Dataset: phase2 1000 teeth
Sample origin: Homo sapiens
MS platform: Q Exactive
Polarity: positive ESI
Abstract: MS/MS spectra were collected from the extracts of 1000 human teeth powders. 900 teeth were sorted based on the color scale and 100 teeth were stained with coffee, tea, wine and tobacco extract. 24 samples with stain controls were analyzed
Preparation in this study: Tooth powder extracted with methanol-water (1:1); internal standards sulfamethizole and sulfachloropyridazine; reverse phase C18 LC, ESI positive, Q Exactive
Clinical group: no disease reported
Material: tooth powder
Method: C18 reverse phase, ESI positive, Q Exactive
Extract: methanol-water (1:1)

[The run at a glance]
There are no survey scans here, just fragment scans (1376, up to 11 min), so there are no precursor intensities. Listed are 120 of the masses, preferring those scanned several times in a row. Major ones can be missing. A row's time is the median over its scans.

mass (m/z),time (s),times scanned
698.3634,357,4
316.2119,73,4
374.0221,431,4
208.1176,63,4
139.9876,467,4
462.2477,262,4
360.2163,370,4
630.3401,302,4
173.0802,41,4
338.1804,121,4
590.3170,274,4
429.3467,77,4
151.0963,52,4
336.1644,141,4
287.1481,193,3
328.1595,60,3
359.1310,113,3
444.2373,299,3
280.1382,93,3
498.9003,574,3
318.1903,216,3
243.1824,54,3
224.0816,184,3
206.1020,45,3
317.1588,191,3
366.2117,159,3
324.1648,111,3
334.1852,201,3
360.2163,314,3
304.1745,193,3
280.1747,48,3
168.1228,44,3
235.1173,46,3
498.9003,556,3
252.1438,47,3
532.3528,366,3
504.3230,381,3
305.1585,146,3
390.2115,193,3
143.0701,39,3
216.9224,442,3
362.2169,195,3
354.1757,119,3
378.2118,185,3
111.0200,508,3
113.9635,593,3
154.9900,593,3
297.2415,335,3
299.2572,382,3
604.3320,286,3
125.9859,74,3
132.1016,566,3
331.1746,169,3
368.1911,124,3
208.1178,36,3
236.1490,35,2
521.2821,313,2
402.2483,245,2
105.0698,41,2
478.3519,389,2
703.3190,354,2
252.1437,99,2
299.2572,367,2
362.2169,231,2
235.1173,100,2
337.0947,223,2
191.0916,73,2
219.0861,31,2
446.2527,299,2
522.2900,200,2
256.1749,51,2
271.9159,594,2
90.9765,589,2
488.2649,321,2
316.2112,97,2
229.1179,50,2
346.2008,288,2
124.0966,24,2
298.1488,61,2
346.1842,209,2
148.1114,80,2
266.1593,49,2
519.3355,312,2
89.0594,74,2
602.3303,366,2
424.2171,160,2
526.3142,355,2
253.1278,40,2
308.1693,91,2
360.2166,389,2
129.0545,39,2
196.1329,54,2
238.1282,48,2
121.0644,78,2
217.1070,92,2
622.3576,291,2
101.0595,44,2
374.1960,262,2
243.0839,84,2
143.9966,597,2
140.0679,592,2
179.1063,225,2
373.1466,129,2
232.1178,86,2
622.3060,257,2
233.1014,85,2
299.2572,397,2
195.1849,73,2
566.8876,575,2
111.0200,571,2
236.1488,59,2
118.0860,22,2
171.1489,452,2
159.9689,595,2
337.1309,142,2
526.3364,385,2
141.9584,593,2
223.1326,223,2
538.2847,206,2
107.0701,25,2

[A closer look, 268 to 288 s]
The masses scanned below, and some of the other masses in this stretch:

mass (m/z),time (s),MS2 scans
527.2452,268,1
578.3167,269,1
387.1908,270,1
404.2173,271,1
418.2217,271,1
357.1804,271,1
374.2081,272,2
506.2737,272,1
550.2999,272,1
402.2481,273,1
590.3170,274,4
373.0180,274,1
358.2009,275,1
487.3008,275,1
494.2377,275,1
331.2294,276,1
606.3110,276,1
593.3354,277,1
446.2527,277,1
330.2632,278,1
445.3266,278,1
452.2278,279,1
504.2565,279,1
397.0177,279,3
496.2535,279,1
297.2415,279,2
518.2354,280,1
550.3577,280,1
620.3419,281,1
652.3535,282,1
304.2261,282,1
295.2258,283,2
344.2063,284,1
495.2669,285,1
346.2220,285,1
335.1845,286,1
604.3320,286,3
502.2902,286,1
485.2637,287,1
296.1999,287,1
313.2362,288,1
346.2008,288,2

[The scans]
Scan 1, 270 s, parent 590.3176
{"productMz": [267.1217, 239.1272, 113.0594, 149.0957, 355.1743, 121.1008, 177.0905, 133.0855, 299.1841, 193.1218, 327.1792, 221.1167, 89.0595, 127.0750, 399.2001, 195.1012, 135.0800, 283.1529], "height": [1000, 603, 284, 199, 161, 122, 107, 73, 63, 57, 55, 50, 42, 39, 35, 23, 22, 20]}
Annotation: Ion C28H48NO12+, likely [M+NH4]+ of C28H44O12; structure open.
Assigned peaks:
- 89.0595 C4H9O2+
- 113.0594 C6H9O2+
- 121.1008 C9H13+
- 133.0855 C6H13O3+
- 149.0957 C10H13O+
- 177.0905 C11H13O2+
- 193.1218 C12H17O2+
- 221.1167 C13H17O3+
- 239.1272 C13H19O4+
- 267.1217 C14H19O5+
- 299.1841 C16H27O5+
- 327.1792 C17H27O6+
- 355.1743 C18H27O7+

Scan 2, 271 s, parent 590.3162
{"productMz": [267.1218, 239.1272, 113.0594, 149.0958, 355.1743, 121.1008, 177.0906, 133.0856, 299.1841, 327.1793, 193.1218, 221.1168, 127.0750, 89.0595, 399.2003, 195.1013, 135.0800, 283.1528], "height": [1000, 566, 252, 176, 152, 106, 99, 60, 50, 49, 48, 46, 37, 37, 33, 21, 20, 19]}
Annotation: Ion C28H48NO12+, likely [M+NH4]+ of C28H44O12; structure open.
Assigned peaks:
- 113.0594 C6H9O2+
- 121.1008 C9H13+
- 133.0856 C6H13O3+
- 149.0958 C10H13O+
- 177.0906 C11H13O2+
- 193.1218 C12H17O2+
- 221.1168 C13H17O3+
- 239.1272 C13H19O4+
- 267.1218 C14H19O5+
- 299.1841 C16H27O5+
- 327.1793 C17H27O6+
- 355.1743 C18H27O7+

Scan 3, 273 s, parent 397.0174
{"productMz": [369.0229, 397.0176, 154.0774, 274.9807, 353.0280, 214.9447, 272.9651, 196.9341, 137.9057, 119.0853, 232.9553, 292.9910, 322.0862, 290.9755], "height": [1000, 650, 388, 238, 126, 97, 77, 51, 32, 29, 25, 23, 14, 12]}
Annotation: Mass differences fit CO to 369.0229, CO2 to 353.0280. Ranked ion formulas (unconfirmed): C19H14BrN2O3+ 0.32. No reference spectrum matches.

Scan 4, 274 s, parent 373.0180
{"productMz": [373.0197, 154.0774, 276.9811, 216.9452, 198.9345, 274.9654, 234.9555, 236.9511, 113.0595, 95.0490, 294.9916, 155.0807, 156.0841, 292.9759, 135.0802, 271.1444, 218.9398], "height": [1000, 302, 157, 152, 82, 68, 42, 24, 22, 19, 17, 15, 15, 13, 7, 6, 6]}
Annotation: Likely inorganic or metal-containing ion.

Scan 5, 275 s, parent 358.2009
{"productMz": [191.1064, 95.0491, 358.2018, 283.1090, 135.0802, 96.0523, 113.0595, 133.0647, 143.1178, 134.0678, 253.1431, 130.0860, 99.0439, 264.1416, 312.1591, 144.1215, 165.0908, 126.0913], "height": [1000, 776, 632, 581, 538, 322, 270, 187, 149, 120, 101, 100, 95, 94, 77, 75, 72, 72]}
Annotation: Tentative composition C21H28NO4+.
Assigned peaks:
- 95.0491 C6H7O+
- 99.0439 C5H7O2+
- 113.0595 C6H9O2+
- 126.0913 C7H12NO+
- 130.0860 C6H12NO2+
- 133.0647 C9H9O+
- 135.0802 C9H11O+
- 165.0908 C10H13O2+
- 191.1064 C12H15O2+
- 253.1431 C14H21O4+
- 312.1591 C19H22NO3+
- 358.2018 C21H28NO4+ (precursor)

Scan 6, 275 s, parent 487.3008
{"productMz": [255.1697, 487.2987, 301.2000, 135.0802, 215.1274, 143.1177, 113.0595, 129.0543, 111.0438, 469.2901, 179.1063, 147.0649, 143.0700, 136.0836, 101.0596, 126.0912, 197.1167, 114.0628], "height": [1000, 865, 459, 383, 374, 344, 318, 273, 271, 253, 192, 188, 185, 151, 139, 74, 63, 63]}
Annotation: Mass differences fit H2O to 469.2901. Ranked ion formulas (unconfirmed): C24H43N2O8+ 0.83. If right, neutral C24H42N2O8, [M+H]+. Assuming C24H43N2O8+: fragments: 469.2901 C24H41N2O7+, 301.2000 C16H29O5+, 255.1697 C13H23N2O3+, 215.1274 C11H19O4+, 197.1167 C11H17O3+, 179.1063 C11H15O2+, 147.0649 C6H11O4+, 143.1177 C7H15N2O+, 143.0700 C7H11O3+, 135.0802 C9H11O+, 129.0543 C6H9O3+, 126.0912 C7H12NO+, 113.0595 C6H9O2+, 111.0438 C6H7O2+, 101.0596 C5H9O2+. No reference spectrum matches.

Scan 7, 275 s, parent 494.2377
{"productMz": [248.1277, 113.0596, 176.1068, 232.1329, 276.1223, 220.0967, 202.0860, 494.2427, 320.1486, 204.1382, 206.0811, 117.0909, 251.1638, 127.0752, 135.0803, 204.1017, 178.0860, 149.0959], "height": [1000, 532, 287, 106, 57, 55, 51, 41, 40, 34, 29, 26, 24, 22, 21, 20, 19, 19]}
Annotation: Ranked ion formulas (unconfirmed): C25H36NO9+ 0.81; C26H40NO4S2+ 0.15. If right, neutral C25H32O9, [M+NH4]+. Assuming C25H36NO9+: peaks explained: 276.1223 C15H18NO4+, 248.1277 C14H18NO3+, 232.1329 C14H18NO2+, 220.0967 C12H14NO3+, 202.0860 C12H12NO2+, 176.1068 C11H14NO+, 113.0596 C6H9O2+. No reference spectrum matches.

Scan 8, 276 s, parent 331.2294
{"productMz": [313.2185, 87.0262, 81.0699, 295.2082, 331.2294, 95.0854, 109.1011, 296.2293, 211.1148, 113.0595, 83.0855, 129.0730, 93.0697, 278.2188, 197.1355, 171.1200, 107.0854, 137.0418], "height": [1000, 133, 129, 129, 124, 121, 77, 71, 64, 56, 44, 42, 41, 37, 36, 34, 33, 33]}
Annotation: Ion C18H35O3S+, likely [M+H]+ of C18H34O3S; structure open.
Assigned peaks:
- 81.0699 C6H9+
- 83.0855 C6H11+
- 87.0262 C4H7S+
- 93.0697 C7H9+
- 95.0854 C7H11+
- 109.1011 C8H13+
- 113.0595 C6H9O2+
- 129.0730 C7H13S+
- 295.2082 C18H31OS+
- 313.2185 C18H33O2S+
- 331.2294 C18H35O3S+ (precursor)
Chance of each structure for C18H34O3S [M+H]+:
- O=C(O)CCCCCCCC1CCC(CCCCCCO)S1 (in silico) (7%)
- 8-[3-[(2R)-2-hydroxyoctyl]thiiran-2-yl]octanoic acid, CCCCCCC(O)CC1SC1CCCCCCCC(=O)O (4%)
- something else (89%)

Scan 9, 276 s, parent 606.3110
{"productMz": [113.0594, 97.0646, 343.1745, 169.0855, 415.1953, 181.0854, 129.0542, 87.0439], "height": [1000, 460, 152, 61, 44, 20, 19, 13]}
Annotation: Ranked ion formulas (unconfirmed): C28H48NO13+ 0.85. If right, neutral C28H44O13, [M+NH4]+. Assuming C28H48NO13+: assigned ions: 415.1953 C20H31O9+, 343.1745 C17H27O7+, 169.0855 C9H13O3+, 113.0594 C6H9O2+, 97.0646 C6H9O+. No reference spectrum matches.

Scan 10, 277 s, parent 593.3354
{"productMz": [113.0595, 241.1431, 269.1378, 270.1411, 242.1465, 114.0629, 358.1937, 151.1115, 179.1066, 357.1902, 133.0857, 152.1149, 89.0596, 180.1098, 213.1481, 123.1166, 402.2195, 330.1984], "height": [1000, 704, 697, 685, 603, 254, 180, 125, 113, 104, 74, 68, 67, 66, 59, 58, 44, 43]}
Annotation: By mass alone: 151.1115 C10H15O+, 133.0857 C6H13O3+, 123.1166 C9H15+, 113.0595 C6H9O2+, 89.0596 C4H9O2+. No confident formula. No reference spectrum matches.

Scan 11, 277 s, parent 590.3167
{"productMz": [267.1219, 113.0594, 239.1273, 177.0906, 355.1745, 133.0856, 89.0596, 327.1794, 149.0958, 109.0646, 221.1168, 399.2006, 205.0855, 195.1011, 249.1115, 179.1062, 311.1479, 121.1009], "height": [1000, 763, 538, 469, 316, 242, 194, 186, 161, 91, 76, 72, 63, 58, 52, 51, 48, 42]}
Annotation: Ion C28H48NO12+, likely [M+NH4]+ of C28H44O12; structure open.
Assigned peaks:
- 89.0596 C4H9O2+
- 109.0646 C7H9O+
- 113.0594 C6H9O2+
- 121.1009 C9H13+
- 133.0856 C6H13O3+
- 149.0958 C10H13O+
- 177.0906 C11H13O2+
- 179.1062 C11H15O2+
- 195.1011 C11H15O3+
- 205.0855 C12H13O3+
- 221.1168 C13H17O3+
- 239.1273 C13H19O4+
- 249.1115 C14H17O4+
- 267.1219 C14H19O5+
- 311.1479 C16H23O6+
- 327.1794 C17H27O6+
- 355.1745 C18H27O7+
- 399.2006 C20H31O8+

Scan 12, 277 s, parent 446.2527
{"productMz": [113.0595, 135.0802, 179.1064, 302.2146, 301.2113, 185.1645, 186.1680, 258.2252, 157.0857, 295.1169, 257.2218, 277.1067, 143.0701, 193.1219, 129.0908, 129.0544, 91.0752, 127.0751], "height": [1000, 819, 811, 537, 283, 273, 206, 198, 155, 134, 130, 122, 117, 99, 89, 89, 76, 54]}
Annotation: Tentatively C=C(C)C(=O)OCCOCCOc1ccc(C(C)(C)c2ccc(OCCO)cc2)cc1 or a related isomer (C25H32O6, [M+NH4]+). Likely class: Benzene and substituted derivatives. This scan alone may not settle the call.
Assigned peaks:
- 91.0752 C4H11O2+
- 113.0595 C6H9O2+
- 127.0751 C7H11O2+
- 129.0544 C6H9O3+
- 129.0908 C7H13O2+
- 135.0802 C9H11O+
- 143.0701 C7H11O3+
- 157.0857 C8H13O3+
- 179.1064 C11H15O2+
- 193.1219 C12H17O2+
- 277.1067 C15H17O5+
- 295.1169 C15H19O6+
Chance of each structure for C25H32O6 [M+NH4]+:
- C=C(C)C(=O)OCCOCCOc1ccc(C(C)(C)c2ccc(OCCO)cc2)cc1 (39%)
- something else (61%)

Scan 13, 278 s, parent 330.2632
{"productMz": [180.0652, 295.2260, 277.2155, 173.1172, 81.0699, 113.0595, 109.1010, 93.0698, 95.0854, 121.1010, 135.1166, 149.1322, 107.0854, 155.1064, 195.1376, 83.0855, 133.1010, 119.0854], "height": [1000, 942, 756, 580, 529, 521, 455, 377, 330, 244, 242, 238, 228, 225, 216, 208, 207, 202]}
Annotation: Ion C18H36NO4+, likely [M+NH4]+ of C18H32O4; structure open.
Assigned peaks:
- 81.0699 C6H9+
- 83.0855 C6H11+
- 93.0698 C7H9+
- 95.0854 C7H11+
- 107.0854 C8H11+
- 109.1010 C8H13+
- 113.0595 C6H9O2+
- 119.0854 C9H11+
- 121.1010 C9H13+
- 133.1010 C10H13+
- 135.1166 C10H15+
- 149.1322 C11H17+
- 155.1064 C9H15O2+
- 173.1172 C9H17O3+
- 277.2155 C18H29O2+
- 295.2260 C18H31O3+

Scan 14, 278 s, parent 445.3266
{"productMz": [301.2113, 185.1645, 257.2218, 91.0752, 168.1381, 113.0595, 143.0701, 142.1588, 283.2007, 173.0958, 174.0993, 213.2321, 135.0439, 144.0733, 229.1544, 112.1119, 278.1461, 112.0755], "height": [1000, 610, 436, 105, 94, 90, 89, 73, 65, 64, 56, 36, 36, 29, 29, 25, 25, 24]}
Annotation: Tentative composition C23H45N2O6+.
Assigned peaks:
- 91.0752 C4H11O2+
- 113.0595 C6H9O2+
- 142.1588 C9H20N+
- 143.0701 C7H11O3+
- 168.1381 C10H18NO+
- 173.0958 C12H13O+
- 185.1645 C10H21N2O+
- 257.2218 C14H29N2O2+
- 283.2007 C15H27N2O3+
- 301.2113 C15H29N2O4+

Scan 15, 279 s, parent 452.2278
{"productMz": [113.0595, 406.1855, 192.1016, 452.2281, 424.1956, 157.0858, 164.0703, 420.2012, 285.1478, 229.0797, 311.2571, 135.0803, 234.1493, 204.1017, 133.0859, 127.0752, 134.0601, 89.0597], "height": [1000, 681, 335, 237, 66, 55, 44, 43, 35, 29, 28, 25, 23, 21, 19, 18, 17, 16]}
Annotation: Mass differences fit C2H6O to 406.1855. Ranked ion formulas (unconfirmed): C23H34NO8+ 0.63. If right, neutral C23H30O8, [M+NH4]+. Assuming C23H34NO8+: fragments: 424.1956 C21H30NO8+, 420.2012 C22H30NO7+, 406.1855 C21H28NO7+, 192.1016 C11H14NO2+, 164.0703 C9H10NO2+, 157.0858 C8H13O3+, 113.0595 C6H9O2+. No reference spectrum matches.

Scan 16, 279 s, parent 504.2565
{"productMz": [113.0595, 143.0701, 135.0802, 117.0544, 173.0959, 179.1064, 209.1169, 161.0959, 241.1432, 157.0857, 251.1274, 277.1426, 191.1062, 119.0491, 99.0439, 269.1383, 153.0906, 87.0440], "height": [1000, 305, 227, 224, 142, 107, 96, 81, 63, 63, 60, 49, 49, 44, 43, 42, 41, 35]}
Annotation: Tentative composition C27H38NO8+. This ion alone may not settle the call.
Assigned peaks:
- 99.0439 C5H7O2+
- 113.0595 C6H9O2+
- 117.0544 C5H9O3+
- 119.0491 C8H7O+
- 135.0802 C9H11O+
- 143.0701 C7H11O3+
- 153.0906 C9H13O2+
- 157.0857 C8H13O3+
- 161.0959 C11H13O+
- 173.0959 C12H13O+
- 179.1064 C11H15O2+
- 191.1062 C12H15O2+
- 209.1169 C12H17O3+
- 241.1432 C13H21O4+
- 251.1274 C14H19O4+
- 269.1383 C14H21O5+
- 277.1426 C16H21O4+

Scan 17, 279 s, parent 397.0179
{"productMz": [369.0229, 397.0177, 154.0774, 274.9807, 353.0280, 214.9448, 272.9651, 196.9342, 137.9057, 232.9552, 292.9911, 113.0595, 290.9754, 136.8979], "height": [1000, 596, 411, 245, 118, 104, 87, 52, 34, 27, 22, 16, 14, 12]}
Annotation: Mass differences fit CO to 369.0229, CO2 to 353.0280. Ranked ion formulas (unconfirmed): C16H15BrFN2O4+ 0.09. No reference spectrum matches.

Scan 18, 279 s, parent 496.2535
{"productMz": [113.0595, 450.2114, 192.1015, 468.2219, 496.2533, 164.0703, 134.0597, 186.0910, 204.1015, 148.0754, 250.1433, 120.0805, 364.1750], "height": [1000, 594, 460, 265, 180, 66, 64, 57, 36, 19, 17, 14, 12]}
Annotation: Tentative composition C25H38NO9+.
Assigned peaks:
- 113.0595 C6H9O2+
- 134.0597 C8H8NO+
- 164.0703 C9H10NO2+
- 186.0910 C12H12NO+
- 192.1015 C11H14NO2+
- 450.2114 C23H32NO8+
- 468.2219 C23H34NO9+
- 496.2533 C25H38NO9+ (precursor)

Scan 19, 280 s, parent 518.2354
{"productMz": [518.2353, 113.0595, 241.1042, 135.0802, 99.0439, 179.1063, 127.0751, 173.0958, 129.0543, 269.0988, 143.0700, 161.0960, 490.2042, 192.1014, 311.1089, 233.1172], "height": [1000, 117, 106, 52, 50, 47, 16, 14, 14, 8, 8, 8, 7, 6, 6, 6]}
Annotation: Ranked ion formulas (unconfirmed): C25H37NNaO9+ 0.52. If right, neutral C25H37NO9, [M+Na]+. Assuming C25H37NNaO9+: assigned product ions: 490.2042 C23H33NNaO9+, 311.1089 C13H20NaO7+, 269.0988 C11H18NaO6+, 241.1042 C10H18NaO5+, 233.1172 C14H17O3+, 192.1014 C11H14NO2+, 179.1063 C11H15O2+, 173.0958 C12H13O+, 161.0960 C11H13O+, 143.0700 C7H11O3+, 135.0802 C9H11O+, 129.0543 C6H9O3+, 127.0751 C7H11O2+, 113.0595 C6H9O2+, 99.0439 C5H7O2+. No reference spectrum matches.

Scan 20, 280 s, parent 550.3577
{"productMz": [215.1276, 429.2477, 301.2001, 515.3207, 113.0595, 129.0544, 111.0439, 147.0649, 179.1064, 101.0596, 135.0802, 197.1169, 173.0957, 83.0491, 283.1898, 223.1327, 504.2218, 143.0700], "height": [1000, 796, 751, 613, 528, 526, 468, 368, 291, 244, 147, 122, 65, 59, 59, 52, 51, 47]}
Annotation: Ion C27H52NO10+, likely [M+NH4]+ of C27H48O10; structure open.
Assigned peaks:
- 83.0491 C5H7O+
- 101.0596 C5H9O2+
- 111.0439 C6H7O2+
- 113.0595 C6H9O2+
- 129.0544 C6H9O3+
- 135.0802 C9H11O+
- 143.0700 C7H11O3+
- 147.0649 C6H11O4+
- 173.0957 C12H13O+
- 179.1064 C11H15O2+
- 197.1169 C11H17O3+
- 215.1276 C11H19O4+
- 223.1327 C13H19O3+
- 283.1898 C16H27O4+
- 301.2001 C16H29O5+
- 515.3207 C27H47O9+

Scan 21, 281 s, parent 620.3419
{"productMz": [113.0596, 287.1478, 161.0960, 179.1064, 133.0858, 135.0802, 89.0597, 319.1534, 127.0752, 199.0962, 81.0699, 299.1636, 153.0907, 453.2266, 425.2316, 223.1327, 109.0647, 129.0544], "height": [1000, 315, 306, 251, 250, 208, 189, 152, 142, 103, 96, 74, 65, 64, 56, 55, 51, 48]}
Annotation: Ion C33H50NO10+, likely [M+NH4]+ of C33H46O10; structure open. Likely class: Benzene and substituted derivatives.
Assigned peaks:
- 81.0699 C6H9+
- 89.0597 C4H9O2+
- 109.0647 C7H9O+
- 113.0596 C6H9O2+
- 127.0752 C7H11O2+
- 129.0544 C6H9O3+
- 133.0858 C6H13O3+
- 135.0802 C9H11O+
- 153.0907 C9H13O2+
- 161.0960 C11H13O+
- 179.1064 C11H15O2+
- 199.0962 C10H15O4+
- 223.1327 C13H19O3+
- 287.1478 C14H23O6+
- 299.1636 C19H23O3+
- 319.1534 C18H23O5+
- 425.2316 C26H33O5+

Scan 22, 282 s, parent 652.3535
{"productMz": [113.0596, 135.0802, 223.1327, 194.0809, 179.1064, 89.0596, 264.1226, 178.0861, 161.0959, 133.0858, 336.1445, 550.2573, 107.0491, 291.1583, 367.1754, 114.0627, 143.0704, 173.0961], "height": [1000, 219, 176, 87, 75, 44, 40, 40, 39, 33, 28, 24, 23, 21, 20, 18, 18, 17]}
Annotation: Ranked ion formulas (unconfirmed): C30H54NO14+ 0.61. Assuming C30H54NO14+: fragments: 264.1226 C14H18NO4+, 223.1327 C13H19O3+, 194.0809 C10H12NO3+, 179.1064 C11H15O2+, 178.0861 C10H12NO2+, 135.0802 C9H11O+, 113.0596 C6H9O2+, 89.0596 C4H9O2+. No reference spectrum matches.

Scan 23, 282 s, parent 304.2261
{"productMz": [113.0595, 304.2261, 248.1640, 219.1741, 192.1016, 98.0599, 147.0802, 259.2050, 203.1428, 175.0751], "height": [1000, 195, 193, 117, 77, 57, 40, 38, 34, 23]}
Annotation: Tentative composition C19H30NO2+.
Assigned peaks:
- 98.0599 C5H8NO+
- 113.0595 C6H9O2+
- 147.0802 C10H11O+
- 192.1016 C11H14NO2+
- 219.1741 C15H23O+
- 248.1640 C15H22NO2+
- 304.2261 C19H30NO2+ (precursor)

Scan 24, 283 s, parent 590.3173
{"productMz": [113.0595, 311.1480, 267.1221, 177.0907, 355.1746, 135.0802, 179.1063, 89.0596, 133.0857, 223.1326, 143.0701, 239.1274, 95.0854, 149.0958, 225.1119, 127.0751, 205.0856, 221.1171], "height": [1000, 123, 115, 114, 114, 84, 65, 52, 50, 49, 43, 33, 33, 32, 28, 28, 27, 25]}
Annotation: Ion C28H48NO12+, likely [M+NH4]+ of C28H44O12; structure open.
Assigned peaks:
- 89.0596 C4H9O2+
- 113.0595 C6H9O2+
- 133.0857 C6H13O3+
- 135.0802 C9H11O+
- 143.0701 C7H11O3+
- 177.0907 C11H13O2+
- 179.1063 C11H15O2+
- 223.1326 C13H19O3+
- 267.1221 C14H19O5+
- 311.1480 C16H23O6+
- 355.1746 C18H27O7+

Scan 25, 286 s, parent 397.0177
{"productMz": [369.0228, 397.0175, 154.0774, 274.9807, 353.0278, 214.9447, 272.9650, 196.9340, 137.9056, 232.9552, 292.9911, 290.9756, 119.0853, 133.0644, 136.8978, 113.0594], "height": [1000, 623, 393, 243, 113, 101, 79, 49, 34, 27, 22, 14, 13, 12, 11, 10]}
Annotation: Mass differences fit CO to 369.0228, CO2 to 353.0278. Ranked ion formulas (unconfirmed): C19H14BrN2O3+ 0.32. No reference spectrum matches.

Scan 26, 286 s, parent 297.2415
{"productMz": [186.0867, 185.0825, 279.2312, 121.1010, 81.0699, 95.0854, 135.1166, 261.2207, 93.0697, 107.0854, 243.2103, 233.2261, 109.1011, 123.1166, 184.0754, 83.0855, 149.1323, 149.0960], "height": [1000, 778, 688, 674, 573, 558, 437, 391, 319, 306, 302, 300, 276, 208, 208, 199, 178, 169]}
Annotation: Tentative composition C18H33O3+.
Assigned peaks:
- 81.0699 C6H9+
- 83.0855 C6H11+
- 93.0697 C7H9+
- 95.0854 C7H11+
- 107.0854 C8H11+
- 109.1011 C8H13+
- 121.1010 C9H13+
- 123.1166 C9H15+
- 135.1166 C10H15+
- 149.0960 C10H13O+
- 149.1323 C11H17+
- 233.2261 C17H29+
- 243.2103 C18H27+
- 261.2207 C18H29O+
- 279.2312 C18H31O2+

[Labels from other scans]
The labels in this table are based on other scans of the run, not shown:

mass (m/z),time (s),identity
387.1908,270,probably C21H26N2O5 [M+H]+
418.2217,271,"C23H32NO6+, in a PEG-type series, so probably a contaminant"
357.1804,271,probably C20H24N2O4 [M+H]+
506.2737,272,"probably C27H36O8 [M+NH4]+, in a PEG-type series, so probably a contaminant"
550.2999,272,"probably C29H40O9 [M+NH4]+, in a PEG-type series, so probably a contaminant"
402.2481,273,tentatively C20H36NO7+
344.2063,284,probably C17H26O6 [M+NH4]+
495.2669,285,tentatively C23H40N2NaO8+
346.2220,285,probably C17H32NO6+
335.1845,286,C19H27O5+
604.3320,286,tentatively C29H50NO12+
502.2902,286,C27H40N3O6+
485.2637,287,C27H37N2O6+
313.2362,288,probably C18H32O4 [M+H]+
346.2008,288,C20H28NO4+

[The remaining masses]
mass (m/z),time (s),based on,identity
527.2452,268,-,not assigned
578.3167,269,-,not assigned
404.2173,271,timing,probably [M+NH4]+ of the molecule that gives 387.1908 (C21H26N2O5)
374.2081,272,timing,probably [M+NH4]+ of the molecule that gives 357.1804 (C20H24N2O4)
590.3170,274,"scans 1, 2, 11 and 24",probably C28H44O12 [M+NH4]+
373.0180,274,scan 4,probably an inorganic or metal-containing ion
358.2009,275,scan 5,tentatively C21H28NO4+
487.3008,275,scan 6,not assigned
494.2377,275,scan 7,not assigned
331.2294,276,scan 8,probably C18H34O3S [M+H]+
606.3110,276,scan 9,not assigned
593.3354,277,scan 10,not assigned
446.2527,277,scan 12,"tentatively C=C(C)C(=O)OCCOCCOc1ccc(C(C)(C)c2ccc(OCCO)cc2)cc1 or an isomer, C25H32O6 [M+NH4]+, though it lies in a PEG-type series"
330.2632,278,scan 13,probably C18H32O4 [M+NH4]+
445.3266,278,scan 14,tentatively C23H45N2O6+
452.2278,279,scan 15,not assigned
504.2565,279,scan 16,tentatively C27H38NO8+
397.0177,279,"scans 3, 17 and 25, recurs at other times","not assigned (perhaps background, or a peak's tail)"
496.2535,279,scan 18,tentatively C25H38NO9+
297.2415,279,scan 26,tentatively C18H33O3+
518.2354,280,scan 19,not assigned
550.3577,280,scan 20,probably C27H48O10 [M+NH4]+
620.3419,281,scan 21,probably C33H46O10 [M+NH4]+
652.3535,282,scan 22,not assigned
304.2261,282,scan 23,tentatively C19H30NO2+
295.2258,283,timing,probably [M+H-H2O]+ of the molecule that gives 330.2632 (C18H32O4)
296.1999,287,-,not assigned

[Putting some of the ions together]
- At 270 s, 2 masses probably come from one molecule, C21H26N2O5: 387.1908 [M+H]+ and 404.2173 [M+NH4]+.
- At 271 s, 2 masses probably come from one molecule, C20H24N2O4: 357.1804 [M+H]+ and 374.2081 [M+NH4]+.
- At 278 s, 2 masses probably come from one molecule, C18H32O4: 330.2632 [M+NH4]+ and 295.2258 [M+H-H2O]+.